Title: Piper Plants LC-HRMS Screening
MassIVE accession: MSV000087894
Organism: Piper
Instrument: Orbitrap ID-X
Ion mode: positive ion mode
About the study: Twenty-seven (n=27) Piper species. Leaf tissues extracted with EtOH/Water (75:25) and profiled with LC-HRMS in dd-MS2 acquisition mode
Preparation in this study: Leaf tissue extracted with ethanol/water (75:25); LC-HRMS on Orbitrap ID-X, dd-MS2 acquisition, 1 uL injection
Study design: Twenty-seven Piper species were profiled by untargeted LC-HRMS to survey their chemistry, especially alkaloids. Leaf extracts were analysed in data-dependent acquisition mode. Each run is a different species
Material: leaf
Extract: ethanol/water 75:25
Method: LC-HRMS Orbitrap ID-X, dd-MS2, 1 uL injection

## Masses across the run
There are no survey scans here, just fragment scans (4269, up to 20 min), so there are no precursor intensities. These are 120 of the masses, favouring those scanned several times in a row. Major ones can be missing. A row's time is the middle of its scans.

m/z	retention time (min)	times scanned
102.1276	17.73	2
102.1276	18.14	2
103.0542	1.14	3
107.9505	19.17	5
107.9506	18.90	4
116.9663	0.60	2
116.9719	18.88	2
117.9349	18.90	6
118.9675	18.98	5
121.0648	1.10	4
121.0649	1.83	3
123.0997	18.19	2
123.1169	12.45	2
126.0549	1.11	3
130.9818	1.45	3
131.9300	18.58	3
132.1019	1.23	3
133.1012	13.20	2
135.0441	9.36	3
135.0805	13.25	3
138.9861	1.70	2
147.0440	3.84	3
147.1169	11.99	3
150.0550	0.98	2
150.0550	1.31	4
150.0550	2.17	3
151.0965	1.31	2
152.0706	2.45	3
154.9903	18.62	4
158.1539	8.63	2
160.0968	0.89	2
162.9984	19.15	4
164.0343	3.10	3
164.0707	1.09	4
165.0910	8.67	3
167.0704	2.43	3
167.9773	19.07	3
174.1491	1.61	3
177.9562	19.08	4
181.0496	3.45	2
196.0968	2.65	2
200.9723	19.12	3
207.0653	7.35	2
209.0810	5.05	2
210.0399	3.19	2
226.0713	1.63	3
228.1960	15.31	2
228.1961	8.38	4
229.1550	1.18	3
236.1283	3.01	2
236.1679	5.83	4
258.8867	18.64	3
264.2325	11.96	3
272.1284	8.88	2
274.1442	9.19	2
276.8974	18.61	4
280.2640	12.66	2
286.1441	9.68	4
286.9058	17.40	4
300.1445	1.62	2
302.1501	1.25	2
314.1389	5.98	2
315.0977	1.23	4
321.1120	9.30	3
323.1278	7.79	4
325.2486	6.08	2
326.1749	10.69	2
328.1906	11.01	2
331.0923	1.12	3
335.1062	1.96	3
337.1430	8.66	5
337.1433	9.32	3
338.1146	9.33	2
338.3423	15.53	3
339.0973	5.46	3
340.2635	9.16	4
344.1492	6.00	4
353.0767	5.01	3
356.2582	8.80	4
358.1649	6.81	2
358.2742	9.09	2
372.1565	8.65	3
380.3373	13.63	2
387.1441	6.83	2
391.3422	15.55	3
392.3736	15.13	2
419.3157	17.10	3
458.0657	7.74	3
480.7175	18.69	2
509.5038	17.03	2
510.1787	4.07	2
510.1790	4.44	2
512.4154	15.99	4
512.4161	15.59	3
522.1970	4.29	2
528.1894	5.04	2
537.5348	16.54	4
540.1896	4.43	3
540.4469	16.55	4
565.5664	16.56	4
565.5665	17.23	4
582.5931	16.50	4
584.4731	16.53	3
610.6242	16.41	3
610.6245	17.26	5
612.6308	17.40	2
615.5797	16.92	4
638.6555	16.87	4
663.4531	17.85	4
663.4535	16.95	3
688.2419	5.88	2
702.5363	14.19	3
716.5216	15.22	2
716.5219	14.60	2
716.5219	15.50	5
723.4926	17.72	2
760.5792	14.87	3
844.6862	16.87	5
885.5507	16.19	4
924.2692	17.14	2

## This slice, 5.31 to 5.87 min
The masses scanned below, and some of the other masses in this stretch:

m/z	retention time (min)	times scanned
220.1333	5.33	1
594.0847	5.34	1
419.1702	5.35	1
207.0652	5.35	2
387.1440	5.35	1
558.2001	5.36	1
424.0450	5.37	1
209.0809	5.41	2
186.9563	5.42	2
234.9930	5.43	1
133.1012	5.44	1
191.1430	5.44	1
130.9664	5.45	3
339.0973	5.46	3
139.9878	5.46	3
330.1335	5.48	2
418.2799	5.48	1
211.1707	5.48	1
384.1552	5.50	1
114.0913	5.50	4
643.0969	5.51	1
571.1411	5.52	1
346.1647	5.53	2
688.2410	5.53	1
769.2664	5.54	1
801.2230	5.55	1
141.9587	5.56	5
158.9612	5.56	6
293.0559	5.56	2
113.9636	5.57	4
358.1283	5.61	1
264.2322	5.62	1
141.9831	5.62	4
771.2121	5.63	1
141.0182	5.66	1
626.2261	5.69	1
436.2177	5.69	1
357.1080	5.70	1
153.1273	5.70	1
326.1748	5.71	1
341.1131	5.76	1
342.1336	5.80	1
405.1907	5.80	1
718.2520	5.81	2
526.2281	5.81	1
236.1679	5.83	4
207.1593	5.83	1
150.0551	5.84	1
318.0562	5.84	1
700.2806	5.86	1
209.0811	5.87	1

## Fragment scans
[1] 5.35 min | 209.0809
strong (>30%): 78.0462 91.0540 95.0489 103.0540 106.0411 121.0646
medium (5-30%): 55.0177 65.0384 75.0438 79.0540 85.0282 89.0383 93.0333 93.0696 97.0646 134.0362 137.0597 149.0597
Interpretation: The ion is C11H13O4+.
Peak assignments: 55.0177 C3H3O+ (loss of C8H10O3) | 65.0384 C5H5+ (loss of C6H8O4) | 75.0438 C3H7O2+ (loss of C8H6O2) | 78.0462 C6H6+• | 79.0540 C6H7+ (loss of C5H6O4) | 85.0282 C4H5O2+ (loss of C7H8O2) | 89.0383 C7H5+ (loss of C4H8O4) | 91.0540 C7H7+ (loss of C4H6O4) | 93.0333 C6H5O+ (loss of C5H8O3) | 93.0696 C7H9+ (loss of C4H4O4) | 95.0489 C6H7O+ (loss of C5H6O3) | 97.0646 C6H9O+ (loss of C5H4O3) | 103.0540 C8H7+ (loss of C3H6O4) | 106.0411 C7H6O+• | 121.0646 C8H9O+ (loss of C3H4O3) | 134.0362 C8H6O2+• | 137.0597 C8H9O2+ (loss of C3H4O2) | 149.0597 C9H9O2+ (loss of C2H4O2)

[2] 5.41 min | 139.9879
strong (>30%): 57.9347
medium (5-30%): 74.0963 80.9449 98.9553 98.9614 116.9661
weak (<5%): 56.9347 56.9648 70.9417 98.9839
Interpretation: Likely inorganic or metal-containing ion.

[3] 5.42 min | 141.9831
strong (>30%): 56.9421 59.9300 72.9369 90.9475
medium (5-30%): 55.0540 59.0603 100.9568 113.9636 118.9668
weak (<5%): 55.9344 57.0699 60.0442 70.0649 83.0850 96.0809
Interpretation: Likely inorganic or metal-containing ion.

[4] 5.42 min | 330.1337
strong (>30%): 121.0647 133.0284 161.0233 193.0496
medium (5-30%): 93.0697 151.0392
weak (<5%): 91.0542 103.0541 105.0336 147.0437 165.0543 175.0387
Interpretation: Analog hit: feruloyltyramine | COc1cc(C=CC(=O)NCCc2ccc(O)cc2)ccc1O | [M+H]+ | delta +15.9949 | +O. Formula C18H19NO5, [M+H]+. Suggests an extra oxygen (hydroxylated or oxidized form). Treat the relationship as a lead only.
Peak assignments: 91.0542 C7H7+ | 93.0697 C7H9+ | 103.0541 C8H7+ | 105.0336 C7H5O+ | 121.0647 C8H9O+ | 133.0284 C8H5O2+ (loss of C10H15NO3) | 151.0392 C8H7O3+ (loss of C10H13NO2) | 161.0233 C9H5O3+ (loss of C9H15NO2) | 165.0543 C9H9O3+ (loss of C9H11NO2) | 193.0496 C10H9O4+ (loss of C8H11NO)

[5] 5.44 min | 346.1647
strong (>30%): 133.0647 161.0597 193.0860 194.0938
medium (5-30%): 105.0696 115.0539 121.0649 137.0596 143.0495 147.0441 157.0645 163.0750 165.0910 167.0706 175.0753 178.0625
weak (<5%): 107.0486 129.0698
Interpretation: The ion is C19H24NO5+.
Peak assignments: 105.0696 C8H9+ | 107.0486 C7H7O+ | 115.0539 C9H7+ | 121.0649 C8H9O+ | 129.0698 C10H9+ | 133.0647 C9H9O+ | 137.0596 C8H9O2+ | 143.0495 C10H7O+ | 147.0441 C9H7O2+ (loss of C10H17NO3) | 157.0645 C11H9O+ (loss of C8H15NO4) | 161.0597 C10H9O2+ (loss of C9H15NO3) | 163.0750 C10H11O2+ (loss of C9H13NO3) | 165.0910 C10H13O2+ (loss of C9H11NO3) | 167.0706 C9H11O3+ (loss of C10H13NO2) | 175.0753 C11H11O2+ (loss of C8H13NO3) | 178.0625 C10H10O3+• | 193.0860 C11H13O3+ (loss of C8H11NO2) | 194.0938 C11H14O3+•

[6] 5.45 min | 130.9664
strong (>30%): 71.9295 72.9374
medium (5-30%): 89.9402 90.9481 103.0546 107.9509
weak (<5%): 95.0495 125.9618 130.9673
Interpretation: Likely inorganic or metal-containing ion.

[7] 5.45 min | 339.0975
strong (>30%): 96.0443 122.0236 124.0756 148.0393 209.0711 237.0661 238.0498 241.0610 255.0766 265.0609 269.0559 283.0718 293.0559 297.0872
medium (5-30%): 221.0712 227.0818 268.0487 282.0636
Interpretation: Ion C18H15N2O5+, likely [M+H]+ of C18H14N2O5; structure open.
Peak assignments: 96.0443 C5H6NO+ | 122.0236 C6H4NO2+ | 148.0393 C8H6NO2+ (loss of C10H9NO3) | 209.0711 C13H9N2O+ (loss of C5H6O4) | 221.0712 C14H9N2O+ (loss of C4H6O4) | 227.0818 C13H11N2O2+ (loss of C5H4O3) | 237.0661 C14H9N2O2+ (loss of C4H6O3) | 238.0498 C14H8NO3+ (loss of C4H7NO2) | 241.0610 C13H9N2O3+ (loss of C5H6O2) | 255.0766 C14H11N2O3+ (loss of C4H4O2) | 265.0609 C15H9N2O3+ (loss of C3H6O2) | 269.0559 C14H9N2O4+ (loss of C4H6O) | 282.0636 C15H10N2O4+• | 283.0718 C15H11N2O4+ (loss of C3H4O) | 293.0559 C16H9N2O4+ (loss of C2H6O) | 297.0872 C16H13N2O4+ (loss of C2H2O)

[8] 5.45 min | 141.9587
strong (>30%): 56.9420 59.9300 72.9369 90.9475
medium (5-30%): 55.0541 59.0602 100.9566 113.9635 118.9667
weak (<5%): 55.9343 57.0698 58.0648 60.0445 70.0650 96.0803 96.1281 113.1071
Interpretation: Likely inorganic or metal-containing ion.

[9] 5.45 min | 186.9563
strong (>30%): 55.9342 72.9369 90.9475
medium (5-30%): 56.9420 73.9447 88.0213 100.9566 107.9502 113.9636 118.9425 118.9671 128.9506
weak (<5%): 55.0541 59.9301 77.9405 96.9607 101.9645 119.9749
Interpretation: Likely inorganic or metal-containing ion.

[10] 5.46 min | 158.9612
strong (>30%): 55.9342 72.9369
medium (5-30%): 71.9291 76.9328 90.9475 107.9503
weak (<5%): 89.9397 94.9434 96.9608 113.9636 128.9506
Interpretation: Likely inorganic or metal-containing ion.

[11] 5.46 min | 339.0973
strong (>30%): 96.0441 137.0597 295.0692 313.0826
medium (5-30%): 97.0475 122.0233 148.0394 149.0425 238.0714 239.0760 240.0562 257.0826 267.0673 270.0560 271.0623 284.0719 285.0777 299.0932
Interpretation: The ion is C18H15N2O5+. A better scan would help confirm this.

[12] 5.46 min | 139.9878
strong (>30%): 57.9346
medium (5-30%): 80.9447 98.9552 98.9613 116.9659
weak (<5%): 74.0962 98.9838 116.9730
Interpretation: Likely inorganic or metal-containing ion.

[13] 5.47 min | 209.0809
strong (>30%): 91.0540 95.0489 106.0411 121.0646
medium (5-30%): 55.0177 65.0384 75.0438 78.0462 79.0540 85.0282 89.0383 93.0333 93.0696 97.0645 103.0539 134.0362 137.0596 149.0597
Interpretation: Ion C11H13O4+, likely [M+H]+ of C11H12O4; structure open.
Possible structures for C11H12O4 [M+H]+ (probability): Sinapaldehyde, COc1cc(C=CC=O)cc(OC)c1O, p=12% | none of these, p=88%
Peak assignments: 55.0177 C3H3O+ (loss of C8H10O3) | 65.0384 C5H5+ (loss of C6H8O4) | 75.0438 C3H7O2+ (loss of C8H6O2) | 78.0462 C6H6+• | 79.0540 C6H7+ (loss of C5H6O4) | 85.0282 C4H5O2+ (loss of C7H8O2) | 89.0383 C7H5+ (loss of C4H8O4) | 91.0540 C7H7+ (loss of C4H6O4) | 93.0333 C6H5O+ (loss of C5H8O3) | 93.0696 C7H9+ (loss of C4H4O4) | 95.0489 C6H7O+ (loss of C5H6O3) | 97.0645 C6H9O+ (loss of C5H4O3) | 103.0539 C8H7+ (loss of C3H6O4) | 106.0411 C7H6O+• | 121.0646 C8H9O+ (loss of C3H4O3) | 134.0362 C8H6O2+• | 137.0596 C8H9O2+ (loss of C3H4O2) | 149.0597 C9H9O2+ (loss of C2H4O2)

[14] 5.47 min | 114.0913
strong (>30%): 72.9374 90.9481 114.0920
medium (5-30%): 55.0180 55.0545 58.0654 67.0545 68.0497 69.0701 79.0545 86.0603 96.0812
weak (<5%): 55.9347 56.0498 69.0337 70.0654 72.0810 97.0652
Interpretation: Ion C6H12NO+, likely [M+H]+ of C6H11NO; structure open. Much of the strong signal is not assigned to this ion.

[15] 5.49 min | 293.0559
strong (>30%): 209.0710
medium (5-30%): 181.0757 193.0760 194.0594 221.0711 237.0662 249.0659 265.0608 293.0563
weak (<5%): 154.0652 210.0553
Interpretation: Ion C16H9N2O4+, likely [M+H]+ of C16H8N2O4; structure open.
Possible structures for C16H8N2O4 [M+H]+ (probability): 6-(2,3-dioxo-1H-indol-6-yl)-1H-indole-2,3-dione, O=C1Nc2cc(-c3ccc4c(c3)NC(=O)C4=O)ccc2C1=O, p=5% | 2-(5,6-dioxo-1H-indol-2-yl)-1H-indole-5,6-dione, O=C1C=c2cc(-c3cc4c([nH]3)=CC(=O)C(=O)C=4)[nH]c2=CC1=O, p=4% | 5-(2,3-dioxo-1H-indol-5-yl)-1H-indole-2,3-dione, O=C1Nc2ccc(-c3ccc4c(c3)C(=O)C(=O)N4)cc2C1=O, p=4% | none of these, p=87%
Peak assignments: 193.0760 C13H9N2+ (loss of C3O4) | 194.0594 C13H8NO+ (loss of C3HNO3) | 209.0710 C13H9N2O+ (loss of C3O3) | 221.0711 C14H9N2O+ (loss of C2O3) | 237.0662 C14H9N2O2+ (loss of C2O2) | 249.0659 C15H9N2O2+ (loss of CO2) | 265.0608 C15H9N2O3+ (loss of CO) | 293.0563 precursor

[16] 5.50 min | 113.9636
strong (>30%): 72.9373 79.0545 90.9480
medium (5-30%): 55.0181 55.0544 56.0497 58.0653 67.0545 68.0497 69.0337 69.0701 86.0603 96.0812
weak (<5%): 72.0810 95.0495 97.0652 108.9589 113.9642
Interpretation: Likely iron adduct ion: FeC2H4NO+. A better scan would help confirm this.

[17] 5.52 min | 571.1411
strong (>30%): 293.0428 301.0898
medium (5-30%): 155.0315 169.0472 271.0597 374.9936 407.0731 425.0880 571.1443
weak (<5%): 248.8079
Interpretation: Ion C26H28NaO13+, likely [M+Na]+ of C26H28O13; structure open. Likely class: Flavonoids.
Peak assignments: 155.0315 C5H8NaO4+ | 169.0472 C6H10NaO4+ | 271.0597 C15H11O5+ | 293.0428 C17H9O5+ | 301.0898 C11H18NaO8+ | 407.0731 C20H16NaO8+ (loss of C6H12O5) | 571.1443 precursor

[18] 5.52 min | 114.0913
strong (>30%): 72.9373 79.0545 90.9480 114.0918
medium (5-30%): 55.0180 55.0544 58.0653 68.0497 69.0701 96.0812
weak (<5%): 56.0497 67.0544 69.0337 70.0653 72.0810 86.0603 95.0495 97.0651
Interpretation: Ion C6H12NO+, likely [M+H]+ of C6H11NO; structure open. Much of the strong signal is not assigned to this ion.

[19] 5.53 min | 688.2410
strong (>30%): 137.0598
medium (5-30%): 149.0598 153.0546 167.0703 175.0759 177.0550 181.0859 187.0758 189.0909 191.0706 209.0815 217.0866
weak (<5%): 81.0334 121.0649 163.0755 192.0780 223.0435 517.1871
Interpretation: Fragments with one fitting formula: 167.0703 C9H11O3+, 153.0546 C8H9O3+, 137.0598 C8H9O2+. No formula scored well. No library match.

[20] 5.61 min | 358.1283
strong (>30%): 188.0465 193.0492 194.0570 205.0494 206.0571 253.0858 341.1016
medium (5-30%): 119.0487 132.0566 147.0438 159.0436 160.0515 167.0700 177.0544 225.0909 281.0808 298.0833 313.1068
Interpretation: The ion is C19H20NO6+.
Peak assignments: 119.0487 C8H7O+ | 132.0566 C9H8O+• | 147.0438 C9H7O2+ | 159.0436 C10H7O2+ (loss of C9H13NO4) | 160.0515 C10H8O2+• | 167.0700 C9H11O3+ (loss of C10H9NO3) | 177.0544 C10H9O3+ (loss of C9H11NO3) | 188.0465 C11H8O3+• | 193.0492 C10H9O4+ (loss of C9H11NO2) | 194.0570 C10H10O4+• | 205.0494 C11H9O4+ (loss of C8H11NO2) | 206.0571 C11H10O4+• | 225.0909 C15H13O2+ (loss of C4H7NO4) | 253.0858 C16H13O3+ (loss of C3H7NO3) | 281.0808 C17H13O4+ (loss of C2H7NO2) | 298.0833 C17H14O5+• | 313.1068 C18H17O5+ (loss of CH3NO) | 341.1016 C19H17O6+ (loss of NH3)

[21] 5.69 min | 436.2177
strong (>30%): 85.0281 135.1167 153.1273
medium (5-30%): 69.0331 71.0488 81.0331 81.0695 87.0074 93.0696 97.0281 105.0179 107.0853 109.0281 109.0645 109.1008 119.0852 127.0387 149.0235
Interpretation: Ion C19H34NO10+, likely [M+NH4]+ of C19H30O10; structure open.
Peak assignments: 69.0331 C4H5O+ | 71.0488 C4H7O+ | 81.0331 C5H5O+ | 81.0695 C6H9+ | 85.0281 C4H5O2+ | 87.0074 C3H3O3+ | 93.0696 C7H9+ | 97.0281 C5H5O2+ | 105.0179 C3H5O4+ | 107.0853 C8H11+ | 109.0281 C6H5O2+ | 109.0645 C7H9O+ | 109.1008 C8H13+ | 119.0852 C9H11+ | 127.0387 C6H7O3+ | 135.1167 C10H15+ | 149.0235 C8H5O3+ | 153.1273 C10H17O+

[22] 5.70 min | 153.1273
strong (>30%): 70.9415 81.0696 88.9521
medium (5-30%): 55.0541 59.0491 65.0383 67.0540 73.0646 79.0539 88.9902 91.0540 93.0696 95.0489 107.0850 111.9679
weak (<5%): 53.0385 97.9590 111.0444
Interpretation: Ion C10H17O+, likely [M+H]+ of C10H16O; structure open. Much of the strong signal is not assigned to this ion.

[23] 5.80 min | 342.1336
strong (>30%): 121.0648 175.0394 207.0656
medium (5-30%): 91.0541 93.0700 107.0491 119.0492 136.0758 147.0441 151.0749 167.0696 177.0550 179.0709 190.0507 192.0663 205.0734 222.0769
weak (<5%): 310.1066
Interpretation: The ion is C19H20NO5+.
Peak assignments: 91.0541 C7H7+ | 93.0700 C7H9+ | 107.0491 C7H7O+ | 119.0492 C8H7O+ | 121.0648 C8H9O+ | 136.0758 C8H10NO+ | 147.0441 C9H7O2+ (loss of C10H13NO3) | 151.0749 C9H11O2+ (loss of C10H9NO3) | 167.0696 C9H11O3+ (loss of C10H9NO2) | 175.0394 C10H7O3+ (loss of C9H13NO2) | 177.0550 C10H9O3+ (loss of C9H11NO2) | 179.0709 C10H11O3+ (loss of C9H9NO2) | 207.0656 C11H11O4+ (loss of C8H9NO) | 310.1066 C18H16NO4+ (loss of CH4O)

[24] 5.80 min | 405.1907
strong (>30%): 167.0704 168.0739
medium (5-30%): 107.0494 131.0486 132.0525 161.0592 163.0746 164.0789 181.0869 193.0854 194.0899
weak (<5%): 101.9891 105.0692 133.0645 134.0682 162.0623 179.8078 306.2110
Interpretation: Ion C22H29O7+, likely [M+H]+ of C22H28O7; structure open.
Peak assignments: 107.0494 C7H7O+ | 131.0486 C9H7O+ | 161.0592 C10H9O2+ | 163.0746 C10H11O2+ | 167.0704 C9H11O3+ | 193.0854 C11H13O3+

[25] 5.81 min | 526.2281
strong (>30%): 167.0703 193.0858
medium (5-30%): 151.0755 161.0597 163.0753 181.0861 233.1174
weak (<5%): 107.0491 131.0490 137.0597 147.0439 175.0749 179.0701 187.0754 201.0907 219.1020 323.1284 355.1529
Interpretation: Ion C25H36NO11+, likely [M+NH4]+ of C25H32O11; structure open. Likely class: Dibenzylbutane lignans.
Peak assignments: 131.0490 C9H7O+ | 151.0755 C9H11O2+ | 161.0597 C10H9O2+ | 163.0753 C10H11O2+ | 167.0703 C9H11O3+ | 181.0861 C10H13O3+ | 193.0858 C11H13O3+ | 219.1020 C13H15O3+ | 233.1174 C14H17O3+

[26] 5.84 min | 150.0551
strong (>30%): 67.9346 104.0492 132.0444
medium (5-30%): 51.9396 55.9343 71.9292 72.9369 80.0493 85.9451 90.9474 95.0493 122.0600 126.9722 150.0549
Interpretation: Ion C8H8NO2+, likely [M+H]+ of C8H7NO2; structure open.
Possible structures for C8H7NO2 [M+H]+ (probability): 5,6-Dihydroxyindole, Oc1cc2cc[nH]c2cc1O, p=17% | 3H-indole-2,3-diol, OC1=Nc2ccccc2C1O, p=4% | none of these, p=79%
Peak assignments: 80.0493 C5H6N+ (loss of C3H2O2) | 95.0493 C6H7O+ (loss of C2HNO) | 104.0492 C7H6N+ (loss of CH2O2) | 122.0600 C7H8NO+ (loss of CO) | 132.0444 C8H6NO+ (loss of H2O) | 150.0549 precursor

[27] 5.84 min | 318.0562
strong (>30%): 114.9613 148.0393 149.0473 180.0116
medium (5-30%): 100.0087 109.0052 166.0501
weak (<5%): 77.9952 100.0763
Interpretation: Tentative composition C12H17NO5PS+.
Peak assignments: 100.0763 C5H10NO+ | 109.0052 C2H6O3P+ | 114.9613 H4O3PS+ | 148.0393 C8H6NO2+ (loss of C4H11O3PS) | 149.0473 C8H7NO2+• | 180.0116 C8H6NO2S+ (loss of C4H11O3P)

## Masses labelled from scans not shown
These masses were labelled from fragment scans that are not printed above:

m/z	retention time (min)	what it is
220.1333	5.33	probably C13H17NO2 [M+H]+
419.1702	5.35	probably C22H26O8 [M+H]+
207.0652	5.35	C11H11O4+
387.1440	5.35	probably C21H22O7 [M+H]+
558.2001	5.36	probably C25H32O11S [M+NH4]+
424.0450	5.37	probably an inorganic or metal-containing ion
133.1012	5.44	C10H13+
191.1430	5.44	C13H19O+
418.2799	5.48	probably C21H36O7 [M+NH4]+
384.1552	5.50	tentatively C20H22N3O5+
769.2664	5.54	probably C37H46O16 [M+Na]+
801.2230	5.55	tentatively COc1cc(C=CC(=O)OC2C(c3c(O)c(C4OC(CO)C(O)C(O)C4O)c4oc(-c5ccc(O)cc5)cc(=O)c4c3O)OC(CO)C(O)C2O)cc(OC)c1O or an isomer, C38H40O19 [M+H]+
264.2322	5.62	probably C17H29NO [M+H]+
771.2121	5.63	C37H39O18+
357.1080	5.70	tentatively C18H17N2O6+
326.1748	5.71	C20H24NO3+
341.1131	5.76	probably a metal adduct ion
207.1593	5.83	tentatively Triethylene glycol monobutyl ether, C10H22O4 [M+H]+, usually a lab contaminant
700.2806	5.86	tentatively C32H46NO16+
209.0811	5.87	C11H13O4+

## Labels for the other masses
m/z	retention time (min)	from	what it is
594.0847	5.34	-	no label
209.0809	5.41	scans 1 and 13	probably C11H12O4 [M+H]+
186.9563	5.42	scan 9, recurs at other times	probably an inorganic or metal-containing ion (perhaps background, or a peak's tail)
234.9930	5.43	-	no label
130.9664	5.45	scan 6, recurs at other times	probably an inorganic or metal-containing ion (perhaps background, or a peak's tail)
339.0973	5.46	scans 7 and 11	probably C18H14N2O5 [M+H]+
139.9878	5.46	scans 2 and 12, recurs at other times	probably an inorganic or metal-containing ion (perhaps background, or a peak's tail)
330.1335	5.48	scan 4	probably C18H19NO5 [M+H]+
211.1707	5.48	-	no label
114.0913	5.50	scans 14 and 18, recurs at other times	probably C6H11NO [M+H]+ (the spectrum may be mixed) (perhaps background, or a peak's tail)
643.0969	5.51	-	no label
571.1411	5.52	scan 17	probably C26H28O13 [M+Na]+
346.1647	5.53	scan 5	C19H24NO5+
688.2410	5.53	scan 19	no label
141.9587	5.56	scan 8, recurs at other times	probably an inorganic or metal-containing ion (perhaps background, or a peak's tail)
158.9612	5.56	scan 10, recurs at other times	probably an inorganic or metal-containing ion (perhaps background, or a peak's tail)
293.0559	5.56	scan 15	probably C16H8N2O4 [M+H]+
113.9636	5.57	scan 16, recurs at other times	probably an iron adduct ion (perhaps background, or a peak's tail)
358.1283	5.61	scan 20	C19H20NO6+
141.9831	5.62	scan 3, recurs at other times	probably an inorganic or metal-containing ion (perhaps background, or a peak's tail)
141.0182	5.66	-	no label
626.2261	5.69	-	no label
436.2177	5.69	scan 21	probably C19H30O10 [M+NH4]+
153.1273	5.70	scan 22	probably C10H16O [M+H]+ (the spectrum may be mixed)
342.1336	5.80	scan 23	C19H20NO5+
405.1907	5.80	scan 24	probably C22H28O7 [M+H]+
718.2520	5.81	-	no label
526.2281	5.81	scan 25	probably C25H32O11 [M+NH4]+
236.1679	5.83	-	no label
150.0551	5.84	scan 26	probably C8H7NO2 [M+H]+
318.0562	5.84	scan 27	tentatively C12H17NO5PS+